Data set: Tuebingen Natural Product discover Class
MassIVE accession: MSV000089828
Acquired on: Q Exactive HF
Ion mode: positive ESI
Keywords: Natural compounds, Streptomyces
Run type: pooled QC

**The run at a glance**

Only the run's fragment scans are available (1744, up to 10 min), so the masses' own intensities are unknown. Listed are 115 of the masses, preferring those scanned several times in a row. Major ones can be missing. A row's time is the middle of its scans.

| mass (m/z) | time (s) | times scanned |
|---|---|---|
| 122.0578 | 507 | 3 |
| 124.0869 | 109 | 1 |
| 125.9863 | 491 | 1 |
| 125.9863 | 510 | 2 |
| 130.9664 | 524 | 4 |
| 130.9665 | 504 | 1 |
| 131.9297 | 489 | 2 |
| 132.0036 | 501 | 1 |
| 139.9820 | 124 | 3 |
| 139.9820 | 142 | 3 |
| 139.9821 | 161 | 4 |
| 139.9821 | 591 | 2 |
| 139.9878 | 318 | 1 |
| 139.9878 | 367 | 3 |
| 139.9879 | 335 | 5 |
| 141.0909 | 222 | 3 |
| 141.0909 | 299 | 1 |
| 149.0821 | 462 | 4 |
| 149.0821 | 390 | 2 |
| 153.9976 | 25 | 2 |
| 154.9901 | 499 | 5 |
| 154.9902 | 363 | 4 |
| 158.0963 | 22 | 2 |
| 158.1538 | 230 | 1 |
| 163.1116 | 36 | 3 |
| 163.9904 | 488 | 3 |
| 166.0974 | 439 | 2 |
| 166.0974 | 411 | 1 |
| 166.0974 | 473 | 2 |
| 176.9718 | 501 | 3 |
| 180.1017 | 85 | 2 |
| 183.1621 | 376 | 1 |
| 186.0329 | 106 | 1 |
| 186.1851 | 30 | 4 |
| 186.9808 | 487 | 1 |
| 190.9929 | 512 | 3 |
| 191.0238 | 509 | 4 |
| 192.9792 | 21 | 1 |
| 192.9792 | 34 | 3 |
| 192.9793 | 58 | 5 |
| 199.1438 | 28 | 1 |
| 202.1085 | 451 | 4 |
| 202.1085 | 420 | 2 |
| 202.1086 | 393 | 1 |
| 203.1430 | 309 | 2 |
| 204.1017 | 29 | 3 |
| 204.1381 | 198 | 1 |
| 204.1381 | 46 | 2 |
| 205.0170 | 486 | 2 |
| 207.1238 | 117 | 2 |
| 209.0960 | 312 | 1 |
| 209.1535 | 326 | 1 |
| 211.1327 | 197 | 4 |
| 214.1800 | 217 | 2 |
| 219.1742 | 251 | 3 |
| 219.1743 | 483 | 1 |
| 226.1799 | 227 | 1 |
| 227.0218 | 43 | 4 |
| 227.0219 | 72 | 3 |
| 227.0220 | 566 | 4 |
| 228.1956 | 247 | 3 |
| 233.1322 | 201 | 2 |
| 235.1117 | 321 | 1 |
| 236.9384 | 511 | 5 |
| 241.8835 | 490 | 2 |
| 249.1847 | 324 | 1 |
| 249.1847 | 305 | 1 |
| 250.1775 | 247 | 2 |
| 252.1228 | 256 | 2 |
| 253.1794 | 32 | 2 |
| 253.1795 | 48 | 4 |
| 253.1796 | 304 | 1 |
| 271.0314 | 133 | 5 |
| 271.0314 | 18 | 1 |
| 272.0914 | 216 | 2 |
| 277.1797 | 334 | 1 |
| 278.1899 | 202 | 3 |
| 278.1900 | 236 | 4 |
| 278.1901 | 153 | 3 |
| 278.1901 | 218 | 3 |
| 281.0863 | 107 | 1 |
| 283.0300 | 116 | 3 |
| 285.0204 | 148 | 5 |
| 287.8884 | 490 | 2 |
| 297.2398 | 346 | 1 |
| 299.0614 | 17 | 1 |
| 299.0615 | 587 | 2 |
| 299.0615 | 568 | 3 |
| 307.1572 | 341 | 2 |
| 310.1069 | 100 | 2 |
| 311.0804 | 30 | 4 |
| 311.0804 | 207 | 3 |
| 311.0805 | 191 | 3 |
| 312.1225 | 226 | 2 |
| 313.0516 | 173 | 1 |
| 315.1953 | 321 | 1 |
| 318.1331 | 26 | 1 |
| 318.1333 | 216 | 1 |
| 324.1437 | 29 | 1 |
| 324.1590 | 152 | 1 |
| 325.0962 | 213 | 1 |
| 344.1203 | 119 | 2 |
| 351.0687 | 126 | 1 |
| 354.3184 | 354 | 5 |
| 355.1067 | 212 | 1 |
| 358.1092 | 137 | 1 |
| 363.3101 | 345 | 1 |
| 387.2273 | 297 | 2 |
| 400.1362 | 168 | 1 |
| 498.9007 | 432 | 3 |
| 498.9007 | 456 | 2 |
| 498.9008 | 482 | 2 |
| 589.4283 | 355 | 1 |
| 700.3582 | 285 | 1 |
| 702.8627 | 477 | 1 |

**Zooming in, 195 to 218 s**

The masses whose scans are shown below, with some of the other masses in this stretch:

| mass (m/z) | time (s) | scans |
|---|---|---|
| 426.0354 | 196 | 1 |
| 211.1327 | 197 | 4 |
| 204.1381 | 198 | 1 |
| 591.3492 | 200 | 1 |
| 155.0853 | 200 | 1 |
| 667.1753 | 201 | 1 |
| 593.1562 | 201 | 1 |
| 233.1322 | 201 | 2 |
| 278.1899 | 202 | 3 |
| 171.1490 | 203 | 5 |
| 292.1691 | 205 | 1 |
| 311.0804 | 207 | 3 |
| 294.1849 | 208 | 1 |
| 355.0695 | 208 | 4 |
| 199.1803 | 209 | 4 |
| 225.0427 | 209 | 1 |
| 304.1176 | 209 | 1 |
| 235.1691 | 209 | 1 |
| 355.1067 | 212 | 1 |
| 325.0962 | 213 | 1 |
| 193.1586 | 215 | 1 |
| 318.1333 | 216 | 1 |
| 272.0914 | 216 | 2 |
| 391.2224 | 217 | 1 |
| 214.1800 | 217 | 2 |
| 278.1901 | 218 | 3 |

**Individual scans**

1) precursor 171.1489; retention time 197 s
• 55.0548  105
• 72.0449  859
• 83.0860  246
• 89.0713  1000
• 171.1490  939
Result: Likely formula C9H18N2O ([M+H]+, ion C9H19N2O+).
Annotated peaks:
m/z 171.1490 precursor
m/z 89.0713 C3H9N2O+ loss of C6H10
m/z 83.0860 C6H11+ loss of C3H8N2O
m/z 72.0449 C3H6NO+ loss of C6H13N
m/z 55.0548 C4H7+
Ranked candidates for C9H18N2O [M+H]+:
0.28 3-Cyclohexyl-1,1-dimethylurea, CN(C)C(=O)NC1CCCCC1
0.72 something else

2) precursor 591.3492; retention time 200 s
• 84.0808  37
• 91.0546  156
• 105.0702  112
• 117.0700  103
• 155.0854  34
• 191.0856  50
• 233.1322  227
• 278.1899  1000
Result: Tentative formulas, best first: C29H55N2O6S2+ 0.61; C28H51N2O11+ 0.11. If C29H55N2O6S2+: assigned product ions: 278.1899 C20H24N+, 117.0700 C9H9+, 105.0702 C8H9+, 91.0546 C7H7+. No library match.

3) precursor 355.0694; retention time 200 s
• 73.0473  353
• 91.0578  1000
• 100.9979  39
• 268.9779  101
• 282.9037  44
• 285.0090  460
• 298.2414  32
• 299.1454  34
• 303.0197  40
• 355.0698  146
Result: Reads as siloxane background ion.

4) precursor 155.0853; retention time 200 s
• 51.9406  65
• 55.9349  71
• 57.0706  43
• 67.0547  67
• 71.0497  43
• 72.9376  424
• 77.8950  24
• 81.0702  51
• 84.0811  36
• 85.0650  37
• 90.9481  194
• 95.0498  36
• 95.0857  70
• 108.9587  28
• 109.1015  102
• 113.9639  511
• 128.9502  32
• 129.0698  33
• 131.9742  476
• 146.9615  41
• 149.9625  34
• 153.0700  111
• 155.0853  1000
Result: Ion formula C12H11+; adduct and structure open. May be an in-source fragment. Much of the strong signal is not assigned to this ion.

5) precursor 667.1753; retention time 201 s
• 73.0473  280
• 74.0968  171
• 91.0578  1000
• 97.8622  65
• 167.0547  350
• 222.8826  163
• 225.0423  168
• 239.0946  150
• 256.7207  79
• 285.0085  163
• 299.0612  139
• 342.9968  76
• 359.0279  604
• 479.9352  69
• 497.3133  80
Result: Reads as siloxane background ion.

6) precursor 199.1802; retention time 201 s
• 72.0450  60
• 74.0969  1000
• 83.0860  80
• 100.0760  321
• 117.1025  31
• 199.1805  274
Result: Likely formula C11H22N2O ([M+H]+, ion C11H23N2O+).
Annotated peaks:
m/z 199.1805 precursor
m/z 100.0760 C5H10NO+ loss of C6H13N
m/z 83.0860 C6H11+
m/z 74.0969 C4H12N+
m/z 72.0450 C3H6NO+
Ranked candidates for C11H22N2O [M+H]+:
0.20 3-cyclohexyl-1,1-diethylurea, CCN(CC)C(=O)NC1CCCCC1
0.80 something else

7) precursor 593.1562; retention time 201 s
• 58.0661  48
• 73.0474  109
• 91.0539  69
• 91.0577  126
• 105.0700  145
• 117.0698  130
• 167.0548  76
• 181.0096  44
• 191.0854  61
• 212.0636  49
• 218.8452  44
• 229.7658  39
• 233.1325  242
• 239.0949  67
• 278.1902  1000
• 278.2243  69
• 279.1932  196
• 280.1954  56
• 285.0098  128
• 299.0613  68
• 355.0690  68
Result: By mass alone: 117.0698 C9H9+, 105.0700 C8H9+, 91.0539 C7H7+. No confident formula. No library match.

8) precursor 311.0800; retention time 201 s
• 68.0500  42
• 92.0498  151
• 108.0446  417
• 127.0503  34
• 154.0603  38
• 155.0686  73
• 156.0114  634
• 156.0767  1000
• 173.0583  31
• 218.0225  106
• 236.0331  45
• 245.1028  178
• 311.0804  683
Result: [M+H]+ of Sulfadimethoxine (C12H14N4O4S); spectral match. COc1cc(NS(=O)(=O)c2ccc(N)cc2)nc(OC)n1.
Annotated peaks:
m/z 311.0804 precursor
m/z 245.1028 C12H13N4O2+ loss of H2O2S
m/z 218.0225 C6H8N3O4S+ (piece *S(=O)(=O)Nc1cc(OC)nc(OC)n1)
m/z 156.0767 C6H10N3O2+ (piece *Nc1cc(OC)nc(OC)n1)
m/z 156.0114 C6H6NO2S+ (piece *S(=O)(=O)c1ccc(N)cc1)
m/z 127.0503 C5H7N2O2+
m/z 108.0446 C6H6NO+
m/z 92.0498 C6H6N+ (piece *c1ccc(N)cc1)

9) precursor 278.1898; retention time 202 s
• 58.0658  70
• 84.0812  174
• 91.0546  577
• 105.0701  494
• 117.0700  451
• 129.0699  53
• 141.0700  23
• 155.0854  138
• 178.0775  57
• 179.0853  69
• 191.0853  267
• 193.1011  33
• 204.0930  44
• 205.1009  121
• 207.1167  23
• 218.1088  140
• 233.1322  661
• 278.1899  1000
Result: Neutral formula C20H23N ([M+H]+); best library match Amitriptyline, SMILES CN(C)CCC=C1c2ccccc2CCc2ccccc21. Class: Benzenoids / Dibenzocycloheptenes.
Annotated peaks:
m/z 278.1899 precursor
m/z 233.1322 C18H17+ loss of C2H7N
m/z 218.1088 C17H14+•
m/z 207.1167 C16H15+ (piece *C=C1c2ccccc2CCc2ccccc21)
m/z 205.1009 C16H13+ (piece *C=C1c2ccccc2CCc2ccccc21)
m/z 193.1011 C15H13+ loss of C5H11N
m/z 191.0853 C15H11+ loss of C5H13N
m/z 179.0853 C14H11+ loss of C6H13N
m/z 155.0854 C12H11+
m/z 141.0700 C11H9+
m/z 129.0699 C10H9+
m/z 117.0700 C9H9+
m/z 105.0701 C8H9+
m/z 91.0546 C7H7+ benzyl/tropylium
m/z 84.0812 C5H10N+
m/z 58.0658 C3H8N+ dimethyliminium

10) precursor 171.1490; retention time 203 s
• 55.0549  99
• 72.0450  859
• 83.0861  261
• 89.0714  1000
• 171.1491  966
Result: Likely formula C9H18N2O ([M+H]+, ion C9H19N2O+).
Annotated peaks:
m/z 171.1491 precursor
m/z 89.0714 C3H9N2O+ loss of C6H10
m/z 83.0861 C6H11+ loss of C3H8N2O
m/z 72.0450 C3H6NO+ loss of C6H13N
m/z 55.0549 C4H7+
Ranked candidates for C9H18N2O [M+H]+:
0.28 3-Cyclohexyl-1,1-dimethylurea, CN(C)C(=O)NC1CCCCC1
0.72 something else

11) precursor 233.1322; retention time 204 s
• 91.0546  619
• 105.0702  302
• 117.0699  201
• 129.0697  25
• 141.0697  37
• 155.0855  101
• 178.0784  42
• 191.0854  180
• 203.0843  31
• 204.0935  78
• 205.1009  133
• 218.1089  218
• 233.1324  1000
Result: Ion formula C18H17+; adduct and structure open. May be an in-source fragment.
Annotated peaks:
m/z 233.1324 precursor
m/z 218.1089 C17H14+•
m/z 205.1009 C16H13+ loss of C2H4
m/z 204.0935 C16H12+•
m/z 191.0854 C15H11+ loss of C3H6
m/z 155.0855 C12H11+ loss of C6H6
m/z 141.0697 C11H9+ loss of C7H8
m/z 117.0699 C9H9+
m/z 105.0702 C8H9+
m/z 91.0546 C7H7+

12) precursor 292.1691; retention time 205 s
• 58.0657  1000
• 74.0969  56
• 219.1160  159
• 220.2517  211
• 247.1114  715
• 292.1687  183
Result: [M+H]+ of C20H21NO; best candidate, uncertain: Cotriptyline, CN(C)CC(=O)C=C1c2ccccc2CCc2ccccc21. Likely class: Dibenzocycloheptenes.
Annotated peaks:
m/z 292.1687 precursor
m/z 247.1114 C18H15O+ loss of C2H7N
m/z 74.0969 C4H12N+
m/z 58.0657 C3H8N+
Ranked candidates for C20H21NO [M+H]+:
0.52 Cotriptyline, CN(C)CC(=O)C=C1c2ccccc2CCc2ccccc21
0.24 2-(2,5-diphenylfuran-3-yl)-N,N-dimethylethanamine, CN(C)CCc1cc(-c2ccccc2)oc1-c1ccccc1
0.24 something else

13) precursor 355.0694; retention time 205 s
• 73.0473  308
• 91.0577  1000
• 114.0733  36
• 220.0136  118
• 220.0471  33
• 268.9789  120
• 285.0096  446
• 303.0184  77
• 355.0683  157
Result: Reads as siloxane background ion.

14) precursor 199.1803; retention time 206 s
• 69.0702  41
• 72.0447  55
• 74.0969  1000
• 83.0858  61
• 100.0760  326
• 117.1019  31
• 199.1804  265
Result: Likely formula C11H22N2O ([M+H]+, ion C11H23N2O+). Likely class: Organic carbonic acids and derivatives.
Annotated peaks:
m/z 199.1804 precursor
m/z 100.0760 C5H10NO+ loss of C6H13N
m/z 83.0858 C6H11+
m/z 74.0969 C4H12N+
m/z 72.0447 C3H6NO+
m/z 69.0702 C5H9+
Ranked candidates for C11H22N2O [M+H]+:
0.20 3-cyclohexyl-1,1-diethylurea, CCN(CC)C(=O)NC1CCCCC1
0.80 something else

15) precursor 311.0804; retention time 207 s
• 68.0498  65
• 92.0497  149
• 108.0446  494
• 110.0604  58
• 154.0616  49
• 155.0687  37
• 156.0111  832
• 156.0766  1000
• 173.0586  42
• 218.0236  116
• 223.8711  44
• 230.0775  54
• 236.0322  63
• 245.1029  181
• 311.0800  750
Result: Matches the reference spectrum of Sulfadimethoxine. Formula C12H14N4O4S, ion [M+H]+, structure c1(S(=O)(=O)Nc2cc(OC)nc(OC)n2)ccc(N)cc1. The isomer Sulfadoxine (COc1ncnc(NS(=O)(=O)c2ccc(N)cc2)c1OC) fits about as well.
Annotated peaks:
m/z 311.0800 precursor
m/z 245.1029 C12H13N4O2+ loss of H2O2S
m/z 218.0236 C6H8N3O4S+ loss of C6H7N
m/z 156.0766 C6H10N3O2+
m/z 156.0111 C6H6NO2S+
m/z 154.0616 C6H8N3O2+
m/z 110.0604 C6H8NO+
m/z 108.0446 C6H6NO+
m/z 92.0497 C6H6N+

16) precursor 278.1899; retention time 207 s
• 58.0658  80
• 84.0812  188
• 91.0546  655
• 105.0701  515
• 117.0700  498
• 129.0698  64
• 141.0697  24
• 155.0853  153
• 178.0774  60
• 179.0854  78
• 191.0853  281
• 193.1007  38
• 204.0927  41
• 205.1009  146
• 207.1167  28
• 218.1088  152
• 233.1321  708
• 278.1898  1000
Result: [M+H]+, C20H23N, c1cccc2c1C(=CCCN(C)C)c1ccccc1CC2, Amitriptyline [level 2] Isomers are not excluded. Compound class: Benzenoids / Dibenzocycloheptenes.
Annotated peaks:
m/z 278.1898 precursor
m/z 233.1321 C18H17+ loss of C2H7N
m/z 218.1088 C17H14+•
m/z 207.1167 C16H15+ (piece *C=C1c2ccccc2CCc2ccccc21)
m/z 205.1009 C16H13+ (piece *C=C1c2ccccc2CCc2ccccc21)
m/z 193.1007 C15H13+ loss of C5H11N
m/z 191.0853 C15H11+ loss of C5H13N
m/z 179.0854 C14H11+ loss of C6H13N
m/z 155.0853 C12H11+
m/z 141.0697 C11H9+
m/z 129.0698 C10H9+
m/z 117.0700 C9H9+
m/z 105.0701 C8H9+
m/z 91.0546 C7H7+ benzyl/tropylium
m/z 84.0812 C5H10N+
m/z 58.0658 C3H8N+ dimethyliminium

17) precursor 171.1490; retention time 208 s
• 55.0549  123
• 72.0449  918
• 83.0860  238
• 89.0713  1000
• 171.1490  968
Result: Likely formula C9H18N2O ([M+H]+, ion C9H19N2O+).
Annotated peaks:
m/z 171.1490 precursor
m/z 89.0713 C3H9N2O+ loss of C6H10
m/z 83.0860 C6H11+ loss of C3H8N2O
m/z 72.0449 C3H6NO+ loss of C6H13N
m/z 55.0549 C4H7+
Ranked candidates for C9H18N2O [M+H]+:
0.28 3-Cyclohexyl-1,1-dimethylurea, CN(C)C(=O)NC1CCCCC1
0.72 something else

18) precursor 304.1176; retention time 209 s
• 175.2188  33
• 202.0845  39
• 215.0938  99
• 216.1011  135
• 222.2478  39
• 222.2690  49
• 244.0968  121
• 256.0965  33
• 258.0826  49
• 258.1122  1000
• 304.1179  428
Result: Mass differences fit CH2O2 to 258.1122, C2H4O2 to 244.0968. Tentative formulas, best first: C16H18NO5+ 0.97. Top candidate: [M+H]+ of C16H17NO5. If C16H18NO5+: assigned product ions: 258.1122 C15H16NO3+, 244.0968 C14H14NO3+. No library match.

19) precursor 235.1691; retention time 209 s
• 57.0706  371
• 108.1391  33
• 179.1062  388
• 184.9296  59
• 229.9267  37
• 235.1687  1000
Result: Likely formula C15H22O2 ([M+H]+, ion C15H23O2+).
Annotated peaks:
m/z 235.1687 precursor
m/z 179.1062 C11H15O2+ loss of C4H8
m/z 57.0706 C4H9+
Ranked candidates for C15H22O2 [M+H]+:
0.36 3,5-Ditert-butyl-4-hydroxybenzaldehyde, CC(C)(C)c1cc(C=O)cc(C(C)(C)C)c1O
0.06 3,5-Di-tert-butylsalicylaldehyde, CC(C)(C)c1cc(C=O)c(O)c(C(C)(C)C)c1
0.58 something else

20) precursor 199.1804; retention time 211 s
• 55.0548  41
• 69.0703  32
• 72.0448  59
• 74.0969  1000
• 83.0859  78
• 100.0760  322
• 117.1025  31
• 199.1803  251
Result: Likely formula C11H22N2O ([M+H]+, ion C11H23N2O+).
Annotated peaks:
m/z 199.1803 precursor
m/z 100.0760 C5H10NO+ loss of C6H13N
m/z 83.0859 C6H11+
m/z 74.0969 C4H12N+
m/z 72.0448 C3H6NO+
m/z 55.0548 C4H7+
Ranked candidates for C11H22N2O [M+H]+:
0.20 3-cyclohexyl-1,1-diethylurea, CCN(CC)C(=O)NC1CCCCC1
0.80 something else

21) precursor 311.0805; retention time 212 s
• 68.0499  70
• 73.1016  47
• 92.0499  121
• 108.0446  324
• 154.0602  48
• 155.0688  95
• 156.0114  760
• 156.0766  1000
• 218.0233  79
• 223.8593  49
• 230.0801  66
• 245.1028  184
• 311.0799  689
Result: [M+H]+, C12H14N4O4S, COc1cc(NS(=O)(=O)c2ccc(N)cc2)nc(OC)n1, Sulfadimethoxine [level 2] A positional isomer or stereoisomer could give the same spectrum. (Benzenoids / Benzene and substituted derivatives).
Annotated peaks:
m/z 311.0799 precursor
m/z 245.1028 C12H13N4O2+ loss of H2O2S
m/z 218.0233 C6H8N3O4S+ (piece *S(=O)(=O)Nc1cc(OC)nc(OC)n1)
m/z 156.0766 C6H10N3O2+ (piece *Nc1cc(OC)nc(OC)n1)
m/z 156.0114 C6H6NO2S+ (piece *S(=O)(=O)c1ccc(N)cc1)
m/z 108.0446 C6H6NO+
m/z 92.0499 C6H6N+ (piece *c1ccc(N)cc1)

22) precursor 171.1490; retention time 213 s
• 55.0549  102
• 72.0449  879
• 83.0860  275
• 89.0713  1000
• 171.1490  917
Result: Likely formula C9H18N2O ([M+H]+, ion C9H19N2O+).
Annotated peaks:
m/z 171.1490 precursor
m/z 89.0713 C3H9N2O+ loss of C6H10
m/z 83.0860 C6H11+ loss of C3H8N2O
m/z 72.0449 C3H6NO+ loss of C6H13N
m/z 55.0549 C4H7+
Ranked candidates for C9H18N2O [M+H]+:
0.28 3-Cyclohexyl-1,1-dimethylurea, CN(C)C(=O)NC1CCCCC1
0.72 something else

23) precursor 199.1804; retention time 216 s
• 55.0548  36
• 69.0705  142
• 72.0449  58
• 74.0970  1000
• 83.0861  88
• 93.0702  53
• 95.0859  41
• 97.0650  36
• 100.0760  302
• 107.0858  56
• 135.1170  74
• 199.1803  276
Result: Likely formula C11H22N2O ([M+H]+, ion C11H23N2O+). Likely class: Organic carbonic acids and derivatives.
Annotated peaks:
m/z 199.1803 precursor
m/z 135.1170 C10H15+
m/z 107.0858 C8H11+
m/z 100.0760 C5H10NO+ loss of C6H13N
m/z 95.0859 C7H11+
m/z 93.0702 C7H9+
m/z 83.0861 C6H11+
m/z 74.0970 C4H12N+
m/z 72.0449 C3H6NO+
m/z 69.0705 C5H9+
Ranked candidates for C11H22N2O [M+H]+:
0.20 3-cyclohexyl-1,1-diethylurea, CCN(CC)C(=O)NC1CCCCC1
0.80 something else

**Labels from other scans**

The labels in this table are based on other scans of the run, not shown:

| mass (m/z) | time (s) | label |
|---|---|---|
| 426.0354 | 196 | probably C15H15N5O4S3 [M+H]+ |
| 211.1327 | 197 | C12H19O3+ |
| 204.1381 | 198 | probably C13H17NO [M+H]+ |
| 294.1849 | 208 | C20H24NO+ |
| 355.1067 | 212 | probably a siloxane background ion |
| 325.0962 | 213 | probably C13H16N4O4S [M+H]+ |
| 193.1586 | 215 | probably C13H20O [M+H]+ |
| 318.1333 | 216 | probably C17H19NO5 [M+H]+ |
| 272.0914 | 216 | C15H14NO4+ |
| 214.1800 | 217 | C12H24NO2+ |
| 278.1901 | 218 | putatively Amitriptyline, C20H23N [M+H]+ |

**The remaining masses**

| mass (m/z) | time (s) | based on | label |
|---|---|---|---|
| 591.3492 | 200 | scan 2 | unknown |
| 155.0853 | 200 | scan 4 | probably C12H11+ (the spectrum may be mixed) |
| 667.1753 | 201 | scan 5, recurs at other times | probably a siloxane background ion (perhaps background, or a peak's tail) |
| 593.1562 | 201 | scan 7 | unknown |
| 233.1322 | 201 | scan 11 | C18H17+ |
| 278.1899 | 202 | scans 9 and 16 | putatively Amitriptyline, C20H23N [M+H]+ |
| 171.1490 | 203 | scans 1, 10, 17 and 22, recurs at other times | probably C9H18N2O [M+H]+ (perhaps background, or a peak's tail) |
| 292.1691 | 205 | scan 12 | tentatively Cotriptyline, C20H21NO [M+H]+ |
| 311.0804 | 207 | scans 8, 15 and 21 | putatively Sulfadimethoxine, C12H14N4O4S [M+H]+, often an added standard |
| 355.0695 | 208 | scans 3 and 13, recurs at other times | probably a siloxane background ion (perhaps background, or a peak's tail) |
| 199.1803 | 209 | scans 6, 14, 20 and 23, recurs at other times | probably C11H22N2O [M+H]+ (perhaps background, or a peak's tail) |
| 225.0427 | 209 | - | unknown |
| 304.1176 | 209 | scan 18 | unknown |
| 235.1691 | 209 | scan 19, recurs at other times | probably C15H22O2 [M+H]+ (perhaps background, or a peak's tail) |
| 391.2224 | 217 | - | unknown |